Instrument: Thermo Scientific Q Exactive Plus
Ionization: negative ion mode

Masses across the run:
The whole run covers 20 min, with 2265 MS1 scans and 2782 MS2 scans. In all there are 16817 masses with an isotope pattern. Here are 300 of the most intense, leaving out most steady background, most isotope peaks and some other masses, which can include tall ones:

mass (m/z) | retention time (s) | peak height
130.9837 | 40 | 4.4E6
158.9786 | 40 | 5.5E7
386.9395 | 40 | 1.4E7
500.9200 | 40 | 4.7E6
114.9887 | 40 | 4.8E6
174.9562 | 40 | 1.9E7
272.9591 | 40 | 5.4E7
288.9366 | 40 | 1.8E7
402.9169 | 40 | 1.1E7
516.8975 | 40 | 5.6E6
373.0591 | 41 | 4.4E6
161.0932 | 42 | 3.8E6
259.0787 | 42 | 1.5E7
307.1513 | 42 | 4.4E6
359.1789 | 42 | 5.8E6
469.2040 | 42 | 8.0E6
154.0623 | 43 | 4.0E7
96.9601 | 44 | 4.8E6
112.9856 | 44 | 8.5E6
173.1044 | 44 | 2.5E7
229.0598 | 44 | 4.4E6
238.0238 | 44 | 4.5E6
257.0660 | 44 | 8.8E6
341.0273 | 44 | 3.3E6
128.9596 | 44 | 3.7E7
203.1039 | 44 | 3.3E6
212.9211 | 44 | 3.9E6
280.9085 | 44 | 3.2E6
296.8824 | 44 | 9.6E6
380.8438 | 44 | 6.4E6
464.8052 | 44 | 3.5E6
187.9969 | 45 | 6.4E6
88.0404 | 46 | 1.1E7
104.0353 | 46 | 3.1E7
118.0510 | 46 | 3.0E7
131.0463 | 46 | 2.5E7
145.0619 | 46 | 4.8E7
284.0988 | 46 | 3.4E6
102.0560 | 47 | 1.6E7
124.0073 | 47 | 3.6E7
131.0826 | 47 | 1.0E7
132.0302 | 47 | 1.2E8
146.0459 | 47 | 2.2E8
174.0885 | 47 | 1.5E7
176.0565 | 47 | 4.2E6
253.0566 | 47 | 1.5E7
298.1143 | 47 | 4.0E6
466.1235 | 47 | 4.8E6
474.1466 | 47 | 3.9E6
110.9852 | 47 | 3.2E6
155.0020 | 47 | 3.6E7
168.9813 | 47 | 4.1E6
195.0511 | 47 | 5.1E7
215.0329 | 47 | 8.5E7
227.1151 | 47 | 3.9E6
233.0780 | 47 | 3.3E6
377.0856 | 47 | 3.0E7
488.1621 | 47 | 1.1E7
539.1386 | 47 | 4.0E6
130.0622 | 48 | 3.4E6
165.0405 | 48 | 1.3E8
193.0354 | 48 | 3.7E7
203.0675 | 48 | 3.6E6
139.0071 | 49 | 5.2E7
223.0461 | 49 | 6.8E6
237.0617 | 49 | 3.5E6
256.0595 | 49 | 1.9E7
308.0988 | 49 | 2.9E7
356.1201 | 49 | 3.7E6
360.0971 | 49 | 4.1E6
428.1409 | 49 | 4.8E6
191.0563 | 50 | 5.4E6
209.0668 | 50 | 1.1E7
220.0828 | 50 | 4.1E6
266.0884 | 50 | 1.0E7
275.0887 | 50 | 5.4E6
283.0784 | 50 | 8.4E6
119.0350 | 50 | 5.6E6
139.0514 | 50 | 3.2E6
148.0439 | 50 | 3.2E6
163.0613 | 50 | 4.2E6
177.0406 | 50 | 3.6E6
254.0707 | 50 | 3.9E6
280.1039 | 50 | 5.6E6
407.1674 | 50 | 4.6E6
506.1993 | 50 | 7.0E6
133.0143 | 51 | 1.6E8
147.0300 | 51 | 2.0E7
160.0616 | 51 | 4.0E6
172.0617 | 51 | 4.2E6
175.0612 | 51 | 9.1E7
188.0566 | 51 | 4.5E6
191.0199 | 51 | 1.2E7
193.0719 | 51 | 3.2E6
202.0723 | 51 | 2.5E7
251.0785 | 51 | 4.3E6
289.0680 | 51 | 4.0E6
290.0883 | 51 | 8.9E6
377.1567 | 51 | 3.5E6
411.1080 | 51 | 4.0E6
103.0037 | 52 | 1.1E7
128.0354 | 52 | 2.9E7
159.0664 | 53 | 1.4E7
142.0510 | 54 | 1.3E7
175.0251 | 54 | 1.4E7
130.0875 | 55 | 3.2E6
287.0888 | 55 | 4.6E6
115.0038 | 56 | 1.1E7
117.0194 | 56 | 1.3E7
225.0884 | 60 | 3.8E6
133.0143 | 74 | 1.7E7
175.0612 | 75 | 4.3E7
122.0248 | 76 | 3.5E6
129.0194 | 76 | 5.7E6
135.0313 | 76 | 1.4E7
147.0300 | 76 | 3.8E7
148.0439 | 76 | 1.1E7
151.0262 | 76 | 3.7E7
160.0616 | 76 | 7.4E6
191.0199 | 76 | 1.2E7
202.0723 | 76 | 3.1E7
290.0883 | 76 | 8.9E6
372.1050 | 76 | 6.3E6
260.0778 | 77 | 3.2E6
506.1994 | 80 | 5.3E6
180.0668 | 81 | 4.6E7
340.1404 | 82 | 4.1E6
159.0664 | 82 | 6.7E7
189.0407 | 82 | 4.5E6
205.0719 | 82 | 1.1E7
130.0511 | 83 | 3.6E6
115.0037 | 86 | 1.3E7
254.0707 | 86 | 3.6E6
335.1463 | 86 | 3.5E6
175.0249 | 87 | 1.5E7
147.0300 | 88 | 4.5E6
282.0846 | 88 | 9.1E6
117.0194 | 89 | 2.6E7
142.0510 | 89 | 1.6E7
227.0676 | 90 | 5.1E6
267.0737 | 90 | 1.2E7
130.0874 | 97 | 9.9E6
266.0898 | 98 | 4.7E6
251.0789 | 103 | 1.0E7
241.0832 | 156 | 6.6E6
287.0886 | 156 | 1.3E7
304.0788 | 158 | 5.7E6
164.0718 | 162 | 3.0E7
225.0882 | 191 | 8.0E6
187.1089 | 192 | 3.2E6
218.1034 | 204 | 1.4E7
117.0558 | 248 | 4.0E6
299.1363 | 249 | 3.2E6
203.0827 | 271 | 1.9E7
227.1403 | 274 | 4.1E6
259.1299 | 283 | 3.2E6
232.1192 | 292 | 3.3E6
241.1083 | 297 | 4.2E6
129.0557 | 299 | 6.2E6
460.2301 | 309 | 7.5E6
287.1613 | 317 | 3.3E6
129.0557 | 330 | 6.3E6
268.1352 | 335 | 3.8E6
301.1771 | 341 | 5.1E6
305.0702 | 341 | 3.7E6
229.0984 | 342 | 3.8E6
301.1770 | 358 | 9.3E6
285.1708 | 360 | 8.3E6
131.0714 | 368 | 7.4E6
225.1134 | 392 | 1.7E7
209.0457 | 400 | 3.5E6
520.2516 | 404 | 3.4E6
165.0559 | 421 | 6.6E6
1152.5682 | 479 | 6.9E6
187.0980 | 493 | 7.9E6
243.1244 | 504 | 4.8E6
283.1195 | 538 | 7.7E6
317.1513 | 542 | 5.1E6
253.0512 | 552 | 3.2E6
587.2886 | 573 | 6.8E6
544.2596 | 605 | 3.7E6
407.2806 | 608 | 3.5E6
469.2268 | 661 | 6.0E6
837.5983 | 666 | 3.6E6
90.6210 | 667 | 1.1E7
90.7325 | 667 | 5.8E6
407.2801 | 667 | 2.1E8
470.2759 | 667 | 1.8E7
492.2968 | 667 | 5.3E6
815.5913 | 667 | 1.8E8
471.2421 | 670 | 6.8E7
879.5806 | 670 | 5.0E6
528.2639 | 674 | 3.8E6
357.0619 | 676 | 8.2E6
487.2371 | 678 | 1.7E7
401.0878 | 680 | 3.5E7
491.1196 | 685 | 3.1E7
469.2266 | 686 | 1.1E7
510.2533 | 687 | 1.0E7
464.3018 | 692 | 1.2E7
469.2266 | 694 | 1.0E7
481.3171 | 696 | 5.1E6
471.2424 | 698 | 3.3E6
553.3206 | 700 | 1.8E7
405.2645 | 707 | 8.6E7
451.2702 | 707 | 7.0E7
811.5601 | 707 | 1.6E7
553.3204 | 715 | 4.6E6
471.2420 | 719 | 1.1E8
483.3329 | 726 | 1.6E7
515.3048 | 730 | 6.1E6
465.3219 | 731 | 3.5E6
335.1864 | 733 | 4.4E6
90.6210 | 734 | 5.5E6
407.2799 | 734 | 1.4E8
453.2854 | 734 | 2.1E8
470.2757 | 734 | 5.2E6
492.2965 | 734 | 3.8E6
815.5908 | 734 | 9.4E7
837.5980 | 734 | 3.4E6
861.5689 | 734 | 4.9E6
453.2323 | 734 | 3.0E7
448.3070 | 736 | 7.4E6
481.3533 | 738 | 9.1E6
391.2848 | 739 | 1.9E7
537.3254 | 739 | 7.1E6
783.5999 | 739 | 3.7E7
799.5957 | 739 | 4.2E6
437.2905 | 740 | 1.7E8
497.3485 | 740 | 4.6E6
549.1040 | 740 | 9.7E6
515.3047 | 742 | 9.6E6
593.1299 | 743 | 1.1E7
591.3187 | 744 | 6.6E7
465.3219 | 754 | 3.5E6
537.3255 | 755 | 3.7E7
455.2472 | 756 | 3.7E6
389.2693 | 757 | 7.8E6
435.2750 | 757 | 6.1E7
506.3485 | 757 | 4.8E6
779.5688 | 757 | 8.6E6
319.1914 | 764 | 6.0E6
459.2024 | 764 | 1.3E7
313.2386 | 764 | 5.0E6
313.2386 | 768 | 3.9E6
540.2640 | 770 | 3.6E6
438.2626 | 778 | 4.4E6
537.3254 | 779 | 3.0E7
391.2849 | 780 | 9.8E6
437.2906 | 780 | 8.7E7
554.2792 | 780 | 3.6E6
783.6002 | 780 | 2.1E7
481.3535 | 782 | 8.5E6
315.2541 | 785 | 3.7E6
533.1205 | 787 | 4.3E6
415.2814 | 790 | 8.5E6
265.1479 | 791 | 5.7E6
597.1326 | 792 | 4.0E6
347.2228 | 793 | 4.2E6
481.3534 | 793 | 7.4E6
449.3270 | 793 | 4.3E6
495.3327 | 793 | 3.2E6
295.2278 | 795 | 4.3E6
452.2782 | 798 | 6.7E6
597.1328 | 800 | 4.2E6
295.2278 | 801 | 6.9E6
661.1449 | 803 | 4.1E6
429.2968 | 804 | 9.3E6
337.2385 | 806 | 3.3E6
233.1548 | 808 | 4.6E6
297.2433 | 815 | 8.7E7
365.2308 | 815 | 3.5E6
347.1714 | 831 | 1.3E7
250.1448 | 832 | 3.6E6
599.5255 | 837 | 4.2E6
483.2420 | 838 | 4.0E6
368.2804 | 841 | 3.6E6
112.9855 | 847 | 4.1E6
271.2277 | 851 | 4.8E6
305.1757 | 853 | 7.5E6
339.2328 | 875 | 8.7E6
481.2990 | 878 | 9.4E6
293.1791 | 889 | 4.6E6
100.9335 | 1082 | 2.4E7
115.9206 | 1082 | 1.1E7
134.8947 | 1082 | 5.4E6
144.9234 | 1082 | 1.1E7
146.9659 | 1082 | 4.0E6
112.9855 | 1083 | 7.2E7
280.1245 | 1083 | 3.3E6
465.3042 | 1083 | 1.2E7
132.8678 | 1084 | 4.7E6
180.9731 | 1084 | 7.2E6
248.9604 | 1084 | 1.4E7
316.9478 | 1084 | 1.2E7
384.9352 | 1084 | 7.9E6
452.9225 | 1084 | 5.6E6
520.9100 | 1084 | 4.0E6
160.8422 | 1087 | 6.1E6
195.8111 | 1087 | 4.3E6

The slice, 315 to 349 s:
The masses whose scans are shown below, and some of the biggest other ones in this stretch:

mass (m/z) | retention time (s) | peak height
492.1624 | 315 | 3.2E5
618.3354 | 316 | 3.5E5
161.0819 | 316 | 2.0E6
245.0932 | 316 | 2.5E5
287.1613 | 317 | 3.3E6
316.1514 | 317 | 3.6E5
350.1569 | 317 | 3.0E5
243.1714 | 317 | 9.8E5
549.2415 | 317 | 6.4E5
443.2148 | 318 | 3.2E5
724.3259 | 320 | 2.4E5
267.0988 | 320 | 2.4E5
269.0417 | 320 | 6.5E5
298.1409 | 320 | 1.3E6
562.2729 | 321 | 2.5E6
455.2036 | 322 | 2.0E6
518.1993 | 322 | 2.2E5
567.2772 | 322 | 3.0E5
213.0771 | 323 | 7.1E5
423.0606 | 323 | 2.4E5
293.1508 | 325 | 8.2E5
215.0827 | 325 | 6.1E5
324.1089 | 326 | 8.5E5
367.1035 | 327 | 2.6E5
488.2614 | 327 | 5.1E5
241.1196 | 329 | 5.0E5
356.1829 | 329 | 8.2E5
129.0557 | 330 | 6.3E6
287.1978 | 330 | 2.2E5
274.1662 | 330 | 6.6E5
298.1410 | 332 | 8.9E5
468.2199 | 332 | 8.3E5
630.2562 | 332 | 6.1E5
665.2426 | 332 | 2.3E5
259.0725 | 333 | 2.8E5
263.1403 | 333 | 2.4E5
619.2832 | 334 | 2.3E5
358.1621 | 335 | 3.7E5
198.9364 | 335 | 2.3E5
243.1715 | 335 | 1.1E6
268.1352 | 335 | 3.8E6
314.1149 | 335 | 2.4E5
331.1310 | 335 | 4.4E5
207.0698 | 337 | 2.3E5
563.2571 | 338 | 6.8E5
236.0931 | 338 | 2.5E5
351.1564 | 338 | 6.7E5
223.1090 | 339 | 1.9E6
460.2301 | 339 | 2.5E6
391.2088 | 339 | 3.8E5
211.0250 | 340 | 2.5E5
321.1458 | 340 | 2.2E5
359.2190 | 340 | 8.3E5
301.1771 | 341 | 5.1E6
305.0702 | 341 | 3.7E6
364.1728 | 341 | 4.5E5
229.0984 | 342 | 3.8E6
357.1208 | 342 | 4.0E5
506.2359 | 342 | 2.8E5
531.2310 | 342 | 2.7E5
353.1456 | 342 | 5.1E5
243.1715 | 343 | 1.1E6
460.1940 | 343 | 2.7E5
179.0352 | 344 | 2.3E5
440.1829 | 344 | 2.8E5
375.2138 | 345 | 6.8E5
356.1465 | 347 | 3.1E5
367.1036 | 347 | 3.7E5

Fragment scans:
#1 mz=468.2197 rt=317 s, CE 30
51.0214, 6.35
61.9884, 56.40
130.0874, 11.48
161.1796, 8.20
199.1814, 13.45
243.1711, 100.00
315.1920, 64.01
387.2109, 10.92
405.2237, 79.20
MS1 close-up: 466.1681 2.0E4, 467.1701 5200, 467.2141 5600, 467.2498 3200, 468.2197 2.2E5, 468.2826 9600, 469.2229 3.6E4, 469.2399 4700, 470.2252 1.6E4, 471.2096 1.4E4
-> Ranked ion formulas (unconfirmed): C18H34N3O11-, score 0.85. If C18H34N3O11-: fragment formulas: 315.1920 C15H27N2O5-, 243.1711 C12H23N2O3-, 199.1814 C11H23N2O-, 130.0874 C6H12NO2-. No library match.

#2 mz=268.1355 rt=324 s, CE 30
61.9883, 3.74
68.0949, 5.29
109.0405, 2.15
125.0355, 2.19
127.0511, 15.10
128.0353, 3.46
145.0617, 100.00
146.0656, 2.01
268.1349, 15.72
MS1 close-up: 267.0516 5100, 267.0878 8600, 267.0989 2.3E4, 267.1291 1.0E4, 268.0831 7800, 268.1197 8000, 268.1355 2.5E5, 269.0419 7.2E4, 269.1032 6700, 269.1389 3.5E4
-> No confident formula. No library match.

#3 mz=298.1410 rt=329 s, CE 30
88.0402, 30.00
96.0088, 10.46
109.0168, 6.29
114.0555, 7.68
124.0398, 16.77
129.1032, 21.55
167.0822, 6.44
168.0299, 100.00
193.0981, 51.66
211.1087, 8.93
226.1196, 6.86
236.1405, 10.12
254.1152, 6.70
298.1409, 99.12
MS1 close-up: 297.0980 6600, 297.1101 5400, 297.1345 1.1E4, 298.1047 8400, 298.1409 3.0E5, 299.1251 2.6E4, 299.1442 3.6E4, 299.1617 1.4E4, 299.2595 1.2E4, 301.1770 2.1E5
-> Best ion formula, uncertain: C13H20N3O5-. (p = 0.65).
Annotated peaks:
m/z 88.0402 C3H6NO2-
m/z 96.0088 C4H2NO2-
m/z 114.0555 C5H8NO2- (C8H12N2O3 lost)
m/z 124.0398 C6H6NO2- (C7H14N2O3 lost)
m/z 129.1032 C6H13N2O- (C7H7NO4 lost)
m/z 167.0822 C8H11N2O2- (C5H9NO3 lost)
m/z 168.0299 C7H6NO4- (C6H14N2O lost)
m/z 193.0981 C10H13N2O2- (C3H7NO3 lost)
m/z 211.1087 C10H15N2O3- (C3H5NO2 lost)
m/z 226.1196 C10H16N3O3- (C3H4O2 lost)
m/z 236.1405 C12H18N3O2- (CH2O3 lost)
m/z 254.1152 C11H16N3O4- (C2H4O lost)
m/z 298.1409 C13H20N3O5- precursor

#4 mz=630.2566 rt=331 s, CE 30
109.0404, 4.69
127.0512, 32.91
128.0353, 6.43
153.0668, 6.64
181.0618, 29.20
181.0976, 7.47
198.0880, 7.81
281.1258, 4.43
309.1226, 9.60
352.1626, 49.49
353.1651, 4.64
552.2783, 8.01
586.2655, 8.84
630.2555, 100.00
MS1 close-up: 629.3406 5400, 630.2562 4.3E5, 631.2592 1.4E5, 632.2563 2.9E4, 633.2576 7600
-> Losses from the precursor: CO2 to 586.2655. No confident formula. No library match.

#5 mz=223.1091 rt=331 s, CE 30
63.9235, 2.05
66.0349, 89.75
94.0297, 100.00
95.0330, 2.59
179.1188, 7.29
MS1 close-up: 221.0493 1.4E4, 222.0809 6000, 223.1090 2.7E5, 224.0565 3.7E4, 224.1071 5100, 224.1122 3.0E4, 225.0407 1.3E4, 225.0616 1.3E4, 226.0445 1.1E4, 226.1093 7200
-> Ion C11H15N2O3-, likely [M-H]- of C11H16N2O3; structure open. (p = 0.98).
Ranked candidates for C11H16N2O3 [M-H]-:
2-amino-6-(2-formylpyrrol-1-yl)hexanoic acid, NC(CCCCn1cccc1C=O)C(=O)O, p=0.11
none of these, p=0.89
Annotated peaks:
m/z 66.0349 C4H4N- (C7H11NO3 lost)
m/z 94.0297 C5H4NO- (C6H11NO2 lost)
m/z 179.1188 C10H15N2O- (CO2 lost)

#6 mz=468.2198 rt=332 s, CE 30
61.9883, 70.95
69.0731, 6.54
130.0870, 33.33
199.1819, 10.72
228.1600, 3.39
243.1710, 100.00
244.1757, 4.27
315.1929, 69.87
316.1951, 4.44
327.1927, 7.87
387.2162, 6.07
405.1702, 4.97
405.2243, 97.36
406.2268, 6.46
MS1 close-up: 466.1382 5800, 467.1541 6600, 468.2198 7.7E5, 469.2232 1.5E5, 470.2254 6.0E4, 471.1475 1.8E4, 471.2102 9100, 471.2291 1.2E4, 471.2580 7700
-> Ranked ion formulas (unconfirmed): C18H34N3O11-, score 0.69. If C18H34N3O11-: assigned product ions: 327.1927 C16H27N2O5-, 315.1929 C15H27N2O5-, 243.1710 C12H23N2O3-, 199.1819 C11H23N2O-, 130.0870 C6H12NO2-. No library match.

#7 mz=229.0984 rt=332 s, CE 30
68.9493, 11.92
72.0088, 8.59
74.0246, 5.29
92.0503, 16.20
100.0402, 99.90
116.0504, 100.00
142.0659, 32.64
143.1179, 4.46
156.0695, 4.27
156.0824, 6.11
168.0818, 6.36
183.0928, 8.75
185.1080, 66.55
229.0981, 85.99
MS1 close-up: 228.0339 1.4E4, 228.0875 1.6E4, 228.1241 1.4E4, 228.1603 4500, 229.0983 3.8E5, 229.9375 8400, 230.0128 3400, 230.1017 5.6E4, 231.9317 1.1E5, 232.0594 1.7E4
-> Level 2: Tetrahydroharman-3-carboxylic acid | C13H14N2O2 | [M-H]- | N1C(C(=O)O)Cc2c([nH]c3ccccc23)C1C.
Annotated peaks:
m/z 72.0088 C2H2NO2- (C11H11N lost)
m/z 74.0246 C2H4NO2- glycinate
m/z 92.0503 C6H6N- (C7H7NO2 lost)
m/z 100.0402 C4H6NO2- (C9H7N lost)
m/z 116.0504 C8H6N- (C5H7NO2 lost)
m/z 142.0659 C10H8N- (C3H5NO2 lost)
m/z 156.0824 C11H10N- (C2H3NO2 lost)
m/z 168.0818 C12H10N- (CH3NO2 lost)
m/z 183.0928 C12H11N2- (CH2O2 lost)
m/z 185.1080 C12H13N2- (CO2 lost)
m/z 229.0981 C13H13N2O2- precursor

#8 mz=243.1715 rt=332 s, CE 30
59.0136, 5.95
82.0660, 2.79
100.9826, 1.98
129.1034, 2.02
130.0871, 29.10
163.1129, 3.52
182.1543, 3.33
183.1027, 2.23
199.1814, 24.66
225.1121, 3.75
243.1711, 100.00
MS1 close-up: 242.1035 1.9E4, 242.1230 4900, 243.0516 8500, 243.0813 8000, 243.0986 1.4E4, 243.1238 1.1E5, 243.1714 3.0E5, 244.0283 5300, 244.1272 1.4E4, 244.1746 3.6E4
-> Composition C12H23N2O3-; not identified further. (p = 1.00).
Annotated peaks:
m/z 59.0136 C2H3O2- (C10H20N2O lost)
m/z 82.0660 C5H8N- (C7H15NO3 lost)
m/z 129.1034 C6H13N2O- (C6H10O2 lost)
m/z 130.0871 C6H12NO2- (C6H11NO lost)
m/z 163.1129 C11H15O-
m/z 182.1543 C11H20NO- (CH3NO2 lost)
m/z 183.1027 C10H15O3- (C2H8N2 lost)
m/z 199.1814 C11H23N2O- (CO2 lost)
m/z 243.1711 C12H23N2O3- precursor

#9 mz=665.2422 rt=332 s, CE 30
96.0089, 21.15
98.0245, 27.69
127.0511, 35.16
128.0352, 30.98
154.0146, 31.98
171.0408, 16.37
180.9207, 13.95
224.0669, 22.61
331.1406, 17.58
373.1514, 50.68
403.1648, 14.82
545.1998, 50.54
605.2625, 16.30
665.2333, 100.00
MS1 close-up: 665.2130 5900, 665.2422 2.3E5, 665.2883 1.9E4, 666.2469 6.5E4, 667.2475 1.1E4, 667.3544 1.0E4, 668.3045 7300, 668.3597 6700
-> No confident formula. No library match.

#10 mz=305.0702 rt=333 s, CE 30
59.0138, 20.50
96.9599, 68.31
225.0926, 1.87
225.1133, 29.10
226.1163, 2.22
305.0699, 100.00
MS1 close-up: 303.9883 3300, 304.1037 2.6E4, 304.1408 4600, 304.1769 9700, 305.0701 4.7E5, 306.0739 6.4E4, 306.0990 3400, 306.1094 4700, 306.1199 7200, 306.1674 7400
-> Ion C12H17O7S-, likely [M-H]- of C12H18O7S; structure open. (p = 1.00).
Annotated peaks:
m/z 59.0138 C2H3O2-
m/z 96.9599 HO4S-
m/z 225.1133 C12H17O4- (SO3 lost)
m/z 305.0699 C12H17O7S- precursor

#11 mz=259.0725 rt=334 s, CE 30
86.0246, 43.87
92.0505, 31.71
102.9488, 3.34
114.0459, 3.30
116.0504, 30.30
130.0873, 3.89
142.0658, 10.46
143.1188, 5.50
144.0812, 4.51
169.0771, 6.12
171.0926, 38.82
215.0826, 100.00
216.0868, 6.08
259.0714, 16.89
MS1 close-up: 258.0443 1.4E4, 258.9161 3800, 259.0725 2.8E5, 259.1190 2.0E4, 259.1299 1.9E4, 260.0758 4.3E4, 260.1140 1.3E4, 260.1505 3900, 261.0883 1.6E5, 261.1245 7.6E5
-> [M-H]- of C13H12N2O4; best candidate, uncertain: O=C(O)C1Cc2c([nH]c3ccccc23)C(C(=O)O)N1. (p = 0.64).
Ranked candidates for C13H12N2O4 [M-H]-:
O=C(O)C1Cc2c([nH]c3ccccc23)C(C(=O)O)N1, p=0.64
none of these, p=0.36
Annotated peaks:
m/z 86.0246 C3H4NO2- (C10H7NO2 lost)
m/z 92.0505 C6H6N- (C7H5NO4 lost)
m/z 116.0504 C8H6N- (C5H5NO4 lost)
m/z 142.0658 C10H8N- (C3H3NO4 lost)
m/z 144.0812 C10H10N- (C3HNO4 lost)
m/z 169.0771 C11H9N2- (C2H2O4 lost)
m/z 171.0926 C11H11N2- (C2O4 lost)
m/z 215.0826 C12H11N2O2- (CO2 lost)
m/z 259.0714 C13H11N2O4- precursor

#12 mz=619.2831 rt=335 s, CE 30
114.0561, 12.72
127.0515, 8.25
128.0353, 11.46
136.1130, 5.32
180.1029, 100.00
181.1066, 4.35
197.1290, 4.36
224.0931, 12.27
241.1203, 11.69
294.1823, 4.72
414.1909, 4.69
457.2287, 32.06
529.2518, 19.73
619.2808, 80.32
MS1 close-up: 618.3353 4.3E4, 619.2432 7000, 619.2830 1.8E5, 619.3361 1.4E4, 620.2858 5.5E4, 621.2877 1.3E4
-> Losses from the precursor: C6H10O5 to 457.2287. No confident formula. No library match.

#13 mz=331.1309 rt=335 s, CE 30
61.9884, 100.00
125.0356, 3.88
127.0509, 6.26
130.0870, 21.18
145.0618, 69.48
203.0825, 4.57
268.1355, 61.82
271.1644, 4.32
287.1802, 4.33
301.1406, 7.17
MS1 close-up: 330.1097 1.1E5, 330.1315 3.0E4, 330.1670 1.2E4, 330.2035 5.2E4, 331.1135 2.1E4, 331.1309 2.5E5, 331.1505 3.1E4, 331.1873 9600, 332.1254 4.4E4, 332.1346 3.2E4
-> No confident formula. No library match.

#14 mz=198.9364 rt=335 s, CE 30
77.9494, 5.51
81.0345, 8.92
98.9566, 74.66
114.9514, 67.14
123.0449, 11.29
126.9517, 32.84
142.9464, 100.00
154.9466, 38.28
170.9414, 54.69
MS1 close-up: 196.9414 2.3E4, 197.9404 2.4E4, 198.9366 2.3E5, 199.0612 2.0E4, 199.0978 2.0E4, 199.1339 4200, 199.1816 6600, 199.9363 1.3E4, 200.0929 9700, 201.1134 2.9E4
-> Likely inorganic or metal-containing ion. (p = 0.80)

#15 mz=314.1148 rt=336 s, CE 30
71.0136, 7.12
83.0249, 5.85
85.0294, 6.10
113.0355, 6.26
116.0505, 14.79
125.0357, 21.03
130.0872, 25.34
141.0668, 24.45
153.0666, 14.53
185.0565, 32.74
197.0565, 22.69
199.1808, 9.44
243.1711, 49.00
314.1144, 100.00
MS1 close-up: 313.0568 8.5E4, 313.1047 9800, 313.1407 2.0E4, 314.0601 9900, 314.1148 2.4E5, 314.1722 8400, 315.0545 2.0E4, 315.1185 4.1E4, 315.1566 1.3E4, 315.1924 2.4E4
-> Best ion formula, uncertain: C16H16N3O4-. (p = 0.59).
Ranked candidates for C16H17N3O4 [M-H]-:
PyroGlu-Trp, O=C1CCC(C(=O)NC(Cc2c[nH]c3ccccc23)C(=O)O)N1, p=0.31
Maremycin D2, C=C1NC(=O)C(C(C)C2(O)C(=O)N(C)c3ccccc32)NC1=O, p=0.09
none of these, p=0.60
Annotated peaks:
m/z 71.0136 C3H3O2-
m/z 83.0249 C3H3N2O-
m/z 85.0294 C4H5O2-
m/z 113.0355 C4H5N2O2-
m/z 116.0505 C8H6N- (C8H10N2O4 lost)
m/z 125.0357 C5H5N2O2- (C11H11NO2 lost)
m/z 141.0668 C6H9N2O2- (C10H7NO2 lost)
m/z 153.0666 C7H9N2O2- (C9H7NO2 lost)
m/z 185.0565 C7H9N2O4- (C9H7N lost)
m/z 197.0565 C8H9N2O4- (C8H7N lost)
m/z 314.1144 C16H16N3O4- precursor

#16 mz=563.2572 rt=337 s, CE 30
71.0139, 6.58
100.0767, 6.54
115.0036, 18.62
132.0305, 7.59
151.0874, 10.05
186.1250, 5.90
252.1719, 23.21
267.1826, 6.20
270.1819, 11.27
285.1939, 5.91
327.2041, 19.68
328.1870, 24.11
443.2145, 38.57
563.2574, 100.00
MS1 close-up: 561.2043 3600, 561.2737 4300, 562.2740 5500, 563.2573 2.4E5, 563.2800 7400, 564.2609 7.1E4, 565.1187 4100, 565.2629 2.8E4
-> Ranked ion formulas (unconfirmed): C23H39N4O12-, score 0.39. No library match.

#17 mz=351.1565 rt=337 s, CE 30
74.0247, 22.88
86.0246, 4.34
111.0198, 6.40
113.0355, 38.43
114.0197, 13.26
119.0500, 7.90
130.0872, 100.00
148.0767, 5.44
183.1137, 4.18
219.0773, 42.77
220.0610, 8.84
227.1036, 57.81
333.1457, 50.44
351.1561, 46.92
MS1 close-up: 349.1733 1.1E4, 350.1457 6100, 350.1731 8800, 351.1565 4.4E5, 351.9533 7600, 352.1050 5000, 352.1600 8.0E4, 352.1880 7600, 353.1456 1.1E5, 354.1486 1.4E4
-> Ion C17H23N2O6-, likely [M-H]- of C17H24N2O6; structure open. (p = 0.99).
Annotated peaks:
m/z 74.0247 C2H4NO2-
m/z 86.0246 C3H4NO2-
m/z 111.0198 C4H3N2O2-
m/z 113.0355 C4H5N2O2-
m/z 114.0197 C4H4NO3-
m/z 119.0500 C8H7O-
m/z 130.0872 C6H12NO2-
m/z 148.0767 C9H10NO-
m/z 183.1137 C9H15N2O2- (C8H8O4 lost)
m/z 219.0773 C11H11N2O3- (C6H12O3 lost)
m/z 220.0610 C11H10NO4- (C6H13NO2 lost)
m/z 227.1036 C10H15N2O4- (C7H8O2 lost)
m/z 333.1457 C17H21N2O5- (H2O lost)
m/z 351.1561 C17H23N2O6- precursor

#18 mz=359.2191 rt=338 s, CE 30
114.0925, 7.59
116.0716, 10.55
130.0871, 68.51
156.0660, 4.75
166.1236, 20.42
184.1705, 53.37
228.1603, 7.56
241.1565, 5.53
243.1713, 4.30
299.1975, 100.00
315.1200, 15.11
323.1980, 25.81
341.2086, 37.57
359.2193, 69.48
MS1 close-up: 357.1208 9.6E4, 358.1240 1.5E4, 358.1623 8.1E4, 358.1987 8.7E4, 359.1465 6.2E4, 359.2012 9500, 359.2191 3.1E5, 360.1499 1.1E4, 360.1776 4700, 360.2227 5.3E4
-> Composition C17H31N2O6-; not identified further. (p = 0.99).
Annotated peaks:
m/z 114.0925 C6H12NO-
m/z 116.0716 C5H10NO2-
m/z 130.0871 C6H12NO2-
m/z 156.0660 C7H10NO3-
m/z 166.1236 C10H16NO- (C7H15NO5 lost)
m/z 184.1705 C11H22NO- (C6H9NO5 lost)
m/z 228.1603 C12H22NO3- (C5H9NO3 lost)
m/z 241.1565 C12H21N2O3- (C5H10O3 lost)
m/z 243.1713 C12H23N2O3- (C5H8O3 lost)
m/z 299.1975 C15H27N2O4- (C2H4O2 lost)
m/z 323.1980 C17H27N2O4- (2 H2O lost)
m/z 341.2086 C17H29N2O5- (H2O lost)
m/z 359.2193 C17H31N2O6- precursor

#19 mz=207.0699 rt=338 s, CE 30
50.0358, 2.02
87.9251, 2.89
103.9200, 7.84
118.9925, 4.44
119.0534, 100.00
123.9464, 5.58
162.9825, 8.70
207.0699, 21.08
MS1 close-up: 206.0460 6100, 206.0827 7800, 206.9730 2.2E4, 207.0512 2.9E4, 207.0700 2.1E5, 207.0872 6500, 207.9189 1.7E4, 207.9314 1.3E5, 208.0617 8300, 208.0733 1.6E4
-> Ranked ion formulas (unconfirmed): C8H15O4S-, score 0.61. Top candidate: [M-H]- of C8H16O4S. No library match.

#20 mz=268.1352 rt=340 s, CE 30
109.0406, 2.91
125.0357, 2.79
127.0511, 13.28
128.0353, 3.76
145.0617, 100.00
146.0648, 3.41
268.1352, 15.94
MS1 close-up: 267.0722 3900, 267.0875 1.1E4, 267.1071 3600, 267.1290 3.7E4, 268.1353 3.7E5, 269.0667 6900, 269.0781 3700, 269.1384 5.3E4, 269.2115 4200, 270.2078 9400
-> No confident formula. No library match.

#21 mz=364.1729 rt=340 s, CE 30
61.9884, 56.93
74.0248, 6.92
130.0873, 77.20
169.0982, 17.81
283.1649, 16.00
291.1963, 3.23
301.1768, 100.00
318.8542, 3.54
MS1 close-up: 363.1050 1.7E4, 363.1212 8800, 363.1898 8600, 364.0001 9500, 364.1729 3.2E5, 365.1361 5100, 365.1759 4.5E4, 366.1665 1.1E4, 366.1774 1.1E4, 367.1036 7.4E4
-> Best ion formula, uncertain: C14H26N3O8-. (p = 0.71).
Annotated peaks:
m/z 74.0248 C2H4NO2-
m/z 130.0873 C6H12NO2-
m/z 169.0982 C8H13N2O2- (C6H13NO6 lost)

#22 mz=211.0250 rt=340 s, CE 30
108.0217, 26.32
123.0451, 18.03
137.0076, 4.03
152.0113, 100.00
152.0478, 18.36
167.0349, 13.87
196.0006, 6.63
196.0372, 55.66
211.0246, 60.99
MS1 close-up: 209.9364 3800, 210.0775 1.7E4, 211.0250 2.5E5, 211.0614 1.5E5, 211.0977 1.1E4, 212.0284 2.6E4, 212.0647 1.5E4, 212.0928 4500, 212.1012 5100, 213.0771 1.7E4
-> Composition C9H7O6-; not identified further. (p = 1.00). Class: Benzene and substituted derivatives.
Annotated peaks:
m/z 108.0217 C6H4O2-•
m/z 123.0451 C7H7O2- (C2O4 lost)
m/z 152.0113 C7H4O4-•
m/z 167.0349 C8H7O4- (CO2 lost)
m/z 211.0246 C9H7O6- precursor

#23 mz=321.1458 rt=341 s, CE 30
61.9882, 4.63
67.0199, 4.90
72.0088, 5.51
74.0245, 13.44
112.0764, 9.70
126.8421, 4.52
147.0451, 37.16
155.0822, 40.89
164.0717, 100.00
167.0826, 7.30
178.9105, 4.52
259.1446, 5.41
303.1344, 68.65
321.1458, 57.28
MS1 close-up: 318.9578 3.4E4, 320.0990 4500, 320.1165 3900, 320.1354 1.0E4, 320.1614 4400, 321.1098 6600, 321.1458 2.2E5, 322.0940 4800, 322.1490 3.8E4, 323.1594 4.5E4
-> Ion C16H21N2O5-, likely [M-H]- of C16H22N2O5; structure open. (p = 1.00). Class: Carboxylic acids and derivatives.
Ranked candidates for C16H22N2O5 [M-H]-:
CC(C)C(NCC(=O)O)C(=O)NC(Cc1ccccc1)C(=O)O (in silico), p=0.12
CC(C)C(NCC(=O)NC(Cc1ccccc1)C(=O)O)C(=O)O (in silico), p=0.03
none of these, p=0.85
Annotated peaks:
m/z 67.0199 C4H3O-
m/z 72.0088 C2H2NO2-
m/z 74.0245 C2H4NO2-
m/z 112.0764 C6H10NO-
m/z 147.0451 C9H7O2- (C7H14N2O3 lost)
m/z 155.0822 C7H11N2O2- (C9H10O3 lost)
m/z 164.0717 C9H10NO2- (C7H11NO3 lost)
m/z 167.0826 C8H11N2O2- (C8H10O3 lost)
m/z 259.1446 C15H19N2O2- (CH2O3 lost)
m/z 303.1344 C16H19N2O4- (H2O lost)
m/z 321.1458 C16H21N2O5- precursor

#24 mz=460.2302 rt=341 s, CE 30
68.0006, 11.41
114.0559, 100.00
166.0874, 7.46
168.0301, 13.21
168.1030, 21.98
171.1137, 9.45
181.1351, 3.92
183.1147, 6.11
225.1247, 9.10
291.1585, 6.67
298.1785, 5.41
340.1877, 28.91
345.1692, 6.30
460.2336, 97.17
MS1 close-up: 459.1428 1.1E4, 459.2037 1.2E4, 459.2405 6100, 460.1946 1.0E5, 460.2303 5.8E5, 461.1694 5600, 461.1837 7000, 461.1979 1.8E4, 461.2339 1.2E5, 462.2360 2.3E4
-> Ranked ion formulas (unconfirmed): C20H34N3O9-, score 0.72. Top candidate: [M-H]- of C20H35N3O9. If C20H34N3O9-: fragment formulas: 340.1877 C16H26N3O5-, 225.1247 C11H17N2O3-, 183.1147 C9H15N2O2-, 171.1137 C8H15N2O2-, 168.1030 C9H14NO2-, 168.0301 C7H6NO4-, 166.0874 C9H12NO2-, 114.0559 C5H8NO2-. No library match.

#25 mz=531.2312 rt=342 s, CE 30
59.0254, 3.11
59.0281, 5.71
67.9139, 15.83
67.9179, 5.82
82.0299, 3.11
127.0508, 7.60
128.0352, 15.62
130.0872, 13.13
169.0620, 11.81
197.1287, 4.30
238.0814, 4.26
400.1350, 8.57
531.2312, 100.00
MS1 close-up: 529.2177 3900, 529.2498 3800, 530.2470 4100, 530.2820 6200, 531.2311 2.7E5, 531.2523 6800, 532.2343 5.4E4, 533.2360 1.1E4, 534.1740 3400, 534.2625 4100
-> No confident formula. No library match.

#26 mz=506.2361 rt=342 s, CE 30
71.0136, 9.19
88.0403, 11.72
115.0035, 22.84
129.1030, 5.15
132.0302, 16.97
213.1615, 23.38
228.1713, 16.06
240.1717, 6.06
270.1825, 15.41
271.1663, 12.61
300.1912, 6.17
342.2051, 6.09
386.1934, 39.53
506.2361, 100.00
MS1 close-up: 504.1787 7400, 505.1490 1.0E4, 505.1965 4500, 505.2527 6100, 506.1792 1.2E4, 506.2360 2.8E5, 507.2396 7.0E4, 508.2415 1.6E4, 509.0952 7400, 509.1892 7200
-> Composition C21H36N3O11-; not identified further. (p = 0.98).
Annotated peaks:
m/z 71.0136 C3H3O2-
m/z 88.0403 C3H6NO2-
m/z 115.0035 C4H3O4-
m/z 129.1030 C6H13N2O-
m/z 132.0302 C4H6NO4-
m/z 213.1615 C11H21N2O2-
m/z 228.1713 C11H22N3O2-
m/z 240.1717 C12H22N3O2-
m/z 270.1825 C13H24N3O3-
m/z 271.1663 C13H23N2O4-
m/z 342.2051 C18H30O6-•
m/z 386.1934 C17H28N3O7- (C4H8O4 lost)
m/z 506.2361 C21H36N3O11- precursor

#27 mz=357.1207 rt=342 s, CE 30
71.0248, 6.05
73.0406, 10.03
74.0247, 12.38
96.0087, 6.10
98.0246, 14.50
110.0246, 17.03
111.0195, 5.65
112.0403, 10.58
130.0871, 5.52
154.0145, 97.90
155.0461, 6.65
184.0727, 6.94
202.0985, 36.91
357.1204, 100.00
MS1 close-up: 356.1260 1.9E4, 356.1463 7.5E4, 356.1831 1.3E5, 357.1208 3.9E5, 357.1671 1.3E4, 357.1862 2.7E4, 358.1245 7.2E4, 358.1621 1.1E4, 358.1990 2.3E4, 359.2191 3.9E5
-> Best ion formula, uncertain: C17H17N4O5-. (p = 0.70).
Annotated peaks:
m/z 71.0248 C2H3N2O-
m/z 73.0406 C2H5N2O-
m/z 74.0247 C2H4NO2-
m/z 96.0087 C4H2NO2-
m/z 98.0246 C4H4NO2-
m/z 110.0246 C5H4NO2-
m/z 111.0195 C4H3N2O2-
m/z 112.0403 C5H6NO2-
m/z 154.0145 C6H4NO4-
m/z 155.0461 C6H7N2O3-
m/z 184.0727 C7H10N3O3- (C10H7NO2 lost)
m/z 202.0985 C11H12N3O- (C6H5NO4 lost)
m/z 357.1204 C17H17N4O5- precursor

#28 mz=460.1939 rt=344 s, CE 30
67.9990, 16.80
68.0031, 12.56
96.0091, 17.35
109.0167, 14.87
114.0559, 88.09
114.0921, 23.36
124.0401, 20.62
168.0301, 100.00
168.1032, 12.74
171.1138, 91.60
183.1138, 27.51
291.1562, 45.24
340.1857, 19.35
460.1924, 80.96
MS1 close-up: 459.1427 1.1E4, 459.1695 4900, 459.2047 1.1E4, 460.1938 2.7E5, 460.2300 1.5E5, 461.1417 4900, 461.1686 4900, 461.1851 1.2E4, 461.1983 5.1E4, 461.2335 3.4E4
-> Ranked ion formulas (unconfirmed): C19H30N3O10-, score 0.85. Top candidate: [M-H]- of C19H31N3O10. If C19H30N3O10-: peaks explained: 291.1562 C12H23N2O6-, 183.1138 C9H15N2O2-, 171.1138 C8H15N2O2-, 168.1032 C9H14NO2-, 168.0301 C7H6NO4-, 124.0401 C6H6NO2-, 114.0921 C6H12NO-, 114.0559 C5H8NO2-, 96.0091 C4H2NO2-. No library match.

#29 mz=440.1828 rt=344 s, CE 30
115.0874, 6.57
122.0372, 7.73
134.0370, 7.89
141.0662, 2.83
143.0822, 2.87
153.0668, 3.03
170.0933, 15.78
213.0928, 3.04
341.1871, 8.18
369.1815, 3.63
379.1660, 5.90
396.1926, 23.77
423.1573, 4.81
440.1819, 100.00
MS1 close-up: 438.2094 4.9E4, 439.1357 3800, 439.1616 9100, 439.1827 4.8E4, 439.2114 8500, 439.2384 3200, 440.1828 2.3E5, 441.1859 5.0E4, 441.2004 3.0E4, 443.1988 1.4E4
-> Best ion formula, uncertain: C23H26N3O6-. (p = 0.51).
Annotated peaks:
m/z 115.0874 C5H11N2O-
m/z 122.0372 C7H6O2-•
m/z 134.0370 C8H6O2-•
m/z 141.0662 C6H9N2O2-
m/z 143.0822 C6H11N2O2-
m/z 153.0668 C7H9N2O2-
m/z 170.0933 C7H12N3O2-
m/z 213.0928 C14H13O2-
m/z 341.1871 C20H25N2O3- (C3HNO3 lost)
m/z 369.1815 C21H25N2O4- (C2HNO2 lost)
m/z 379.1660 C22H23N2O4- (CH3NO2 lost)
m/z 396.1926 C22H26N3O4- (CO2 lost)
m/z 423.1573 C23H23N2O6- (NH3 lost)
m/z 440.1819 C23H26N3O6- precursor

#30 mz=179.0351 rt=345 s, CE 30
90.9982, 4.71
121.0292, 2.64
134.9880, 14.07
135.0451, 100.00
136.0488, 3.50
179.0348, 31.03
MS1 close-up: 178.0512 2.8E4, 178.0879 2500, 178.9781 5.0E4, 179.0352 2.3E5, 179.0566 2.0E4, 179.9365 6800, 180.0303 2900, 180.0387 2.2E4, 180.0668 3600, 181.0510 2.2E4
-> Ion C9H7O4-, likely [M-H]- of C9H8O4; structure open. (p = 0.99).
Annotated peaks:
m/z 135.0451 C8H7O2- (CO2 lost)
m/z 179.0348 C9H7O4- precursor

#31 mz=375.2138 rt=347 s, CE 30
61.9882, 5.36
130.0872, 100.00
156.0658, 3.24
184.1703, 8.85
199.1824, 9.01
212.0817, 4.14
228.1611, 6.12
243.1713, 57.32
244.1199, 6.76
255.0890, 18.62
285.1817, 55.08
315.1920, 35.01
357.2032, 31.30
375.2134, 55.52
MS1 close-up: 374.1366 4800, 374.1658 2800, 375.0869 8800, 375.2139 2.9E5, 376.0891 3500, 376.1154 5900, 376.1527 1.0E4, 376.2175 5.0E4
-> Composition C17H31N2O7-; not identified further. (p = 1.00).
Annotated peaks:
m/z 130.0872 C6H12NO2-
m/z 184.1703 C11H22NO- (C6H9NO6 lost)
m/z 199.1824 C11H23N2O- (C6H8O6 lost)
m/z 228.1611 C12H22NO3- (C5H9NO4 lost)
m/z 243.1713 C12H23N2O3- (C5H8O4 lost)
m/z 244.1199 C11H18NO5- (C6H13NO2 lost)
m/z 285.1817 C14H25N2O4- (C3H6O3 lost)
m/z 315.1920 C15H27N2O5- (C2H4O2 lost)
m/z 357.2032 C17H29N2O6- (H2O lost)
m/z 375.2134 C17H31N2O7- precursor

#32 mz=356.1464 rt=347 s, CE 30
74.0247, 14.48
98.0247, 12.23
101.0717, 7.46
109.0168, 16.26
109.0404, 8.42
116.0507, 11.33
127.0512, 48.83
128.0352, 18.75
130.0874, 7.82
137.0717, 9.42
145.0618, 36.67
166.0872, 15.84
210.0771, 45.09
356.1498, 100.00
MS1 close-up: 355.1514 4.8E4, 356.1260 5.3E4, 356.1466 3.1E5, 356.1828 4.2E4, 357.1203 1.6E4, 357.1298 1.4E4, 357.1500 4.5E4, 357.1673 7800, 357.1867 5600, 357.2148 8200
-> Ranked ion formulas (unconfirmed): C15H22N3O7-, score 0.89. Top candidate: [M-H]- of C15H23N3O7. If C15H22N3O7-: fragment formulas: 210.0771 C10H12NO4-, 166.0872 C9H12NO2-, 145.0618 C5H9N2O3-, 137.0717 C7H9N2O-, 130.0874 C6H12NO2-, 128.0352 C5H6NO3-, 127.0512 C5H7N2O2-, 116.0507 C8H6N-, 109.0404 C5H5N2O-, 101.0717 C4H9N2O-, 98.0247 C4H4NO2-, 74.0247 C2H4NO2-. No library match.

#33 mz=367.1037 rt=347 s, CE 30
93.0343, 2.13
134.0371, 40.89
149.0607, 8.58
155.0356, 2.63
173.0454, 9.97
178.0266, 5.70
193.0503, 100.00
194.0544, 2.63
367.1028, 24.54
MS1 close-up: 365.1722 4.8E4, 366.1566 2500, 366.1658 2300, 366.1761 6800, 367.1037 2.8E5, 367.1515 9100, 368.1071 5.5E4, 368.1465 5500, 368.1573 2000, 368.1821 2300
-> Neutral formula C17H20O9 ([M-H]-); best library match 3-O-Feruloylquinic acid, SMILES COc1cc(C=CC(=O)OC2CC(O)(C(=O)O)CC(O)C2O)ccc1O.
Annotated peaks:
m/z 93.0343 C6H5O-
m/z 134.0371 C8H6O2-•
m/z 149.0607 C9H9O2- (*C=Cc1ccc(O)c(OC)c1)
m/z 155.0356 C7H7O4-
m/z 173.0454 C7H9O5- (*C1CC(O)(C(=O)O)CC(O)C1O)
m/z 193.0503 C10H9O4- (*OC(=O)C=Cc1ccc(O)c(OC)c1)
m/z 367.1028 C17H19O9- precursor

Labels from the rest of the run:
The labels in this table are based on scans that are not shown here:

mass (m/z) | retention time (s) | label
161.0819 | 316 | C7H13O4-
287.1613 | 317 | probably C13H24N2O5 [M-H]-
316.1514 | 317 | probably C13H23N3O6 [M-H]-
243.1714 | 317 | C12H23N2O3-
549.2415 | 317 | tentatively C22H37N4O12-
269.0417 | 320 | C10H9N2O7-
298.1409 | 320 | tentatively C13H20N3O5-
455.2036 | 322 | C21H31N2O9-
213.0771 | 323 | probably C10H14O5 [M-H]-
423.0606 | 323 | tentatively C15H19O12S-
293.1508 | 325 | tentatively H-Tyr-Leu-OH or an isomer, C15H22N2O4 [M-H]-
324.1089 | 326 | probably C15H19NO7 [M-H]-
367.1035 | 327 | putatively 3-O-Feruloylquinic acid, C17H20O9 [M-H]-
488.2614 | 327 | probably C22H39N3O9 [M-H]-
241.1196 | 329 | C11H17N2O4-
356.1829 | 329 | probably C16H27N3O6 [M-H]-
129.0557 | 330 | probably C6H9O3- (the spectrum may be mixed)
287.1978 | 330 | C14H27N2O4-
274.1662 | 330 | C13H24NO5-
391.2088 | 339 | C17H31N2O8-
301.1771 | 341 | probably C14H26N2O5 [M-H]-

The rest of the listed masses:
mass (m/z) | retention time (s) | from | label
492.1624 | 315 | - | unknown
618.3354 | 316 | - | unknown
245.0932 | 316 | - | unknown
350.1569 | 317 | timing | probably [M+NO3]- of the molecule that gives 287.1613 (C13H24N2O5)
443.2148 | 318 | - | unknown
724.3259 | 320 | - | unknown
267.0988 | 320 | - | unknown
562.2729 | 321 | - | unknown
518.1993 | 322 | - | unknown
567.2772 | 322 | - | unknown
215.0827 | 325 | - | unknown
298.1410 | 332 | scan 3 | tentatively C13H20N3O5-
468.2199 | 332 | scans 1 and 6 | unknown
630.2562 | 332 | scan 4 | unknown
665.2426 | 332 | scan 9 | unknown
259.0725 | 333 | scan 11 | tentatively O=C(O)C1Cc2c([nH]c3ccccc23)C(C(=O)O)N1, C13H12N2O4 [M-H]-
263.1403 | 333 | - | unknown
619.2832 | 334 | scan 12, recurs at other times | unknown (perhaps background, or a peak's tail)
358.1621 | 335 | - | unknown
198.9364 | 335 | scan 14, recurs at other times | probably an inorganic or metal-containing ion (perhaps background, or a peak's tail)
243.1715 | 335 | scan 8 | C12H23N2O3-
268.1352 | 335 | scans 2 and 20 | unknown
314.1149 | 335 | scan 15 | tentatively C16H16N3O4-
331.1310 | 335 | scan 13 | unknown
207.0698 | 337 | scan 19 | unknown
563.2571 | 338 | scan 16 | unknown
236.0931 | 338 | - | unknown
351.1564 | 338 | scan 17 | probably C17H24N2O6 [M-H]-
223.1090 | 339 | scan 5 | probably C11H16N2O3 [M-H]-
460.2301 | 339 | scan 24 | unknown
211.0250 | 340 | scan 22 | C9H7O6-
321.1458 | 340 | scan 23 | probably C16H22N2O5 [M-H]-
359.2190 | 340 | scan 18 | C17H31N2O6-
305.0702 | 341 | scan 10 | probably C12H18O7S [M-H]-
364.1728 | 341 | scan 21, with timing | probably [M+NO3]- of the molecule that gives 301.1771 (C14H26N2O5)
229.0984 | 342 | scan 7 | putatively Tetrahydroharman-3-carboxylic acid, C13H14N2O2 [M-H]-
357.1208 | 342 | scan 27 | tentatively C17H17N4O5-
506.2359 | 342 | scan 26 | C21H36N3O11-
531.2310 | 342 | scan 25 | unknown
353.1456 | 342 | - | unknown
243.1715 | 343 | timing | probably an in-source fragment of the molecule that gives 375.2138 (C17H31N2O7-)
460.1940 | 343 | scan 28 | unknown
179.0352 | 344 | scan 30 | probably C9H8O4 [M-H]-
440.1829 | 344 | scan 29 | tentatively C23H26N3O6-
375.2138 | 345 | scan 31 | C17H31N2O7-
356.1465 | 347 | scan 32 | unknown
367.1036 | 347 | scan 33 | putatively 3-O-Feruloylquinic acid, C17H20O9 [M-H]-

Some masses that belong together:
- At 317 s, 2 masses probably come from one molecule, C13H24N2O5: 287.1613 [M-H]- and 350.1569 [M+NO3]-.
- At 341 s, 2 masses probably come from one molecule, C14H26N2O5: 301.1771 [M-H]- and 364.1728 [M+NO3]-.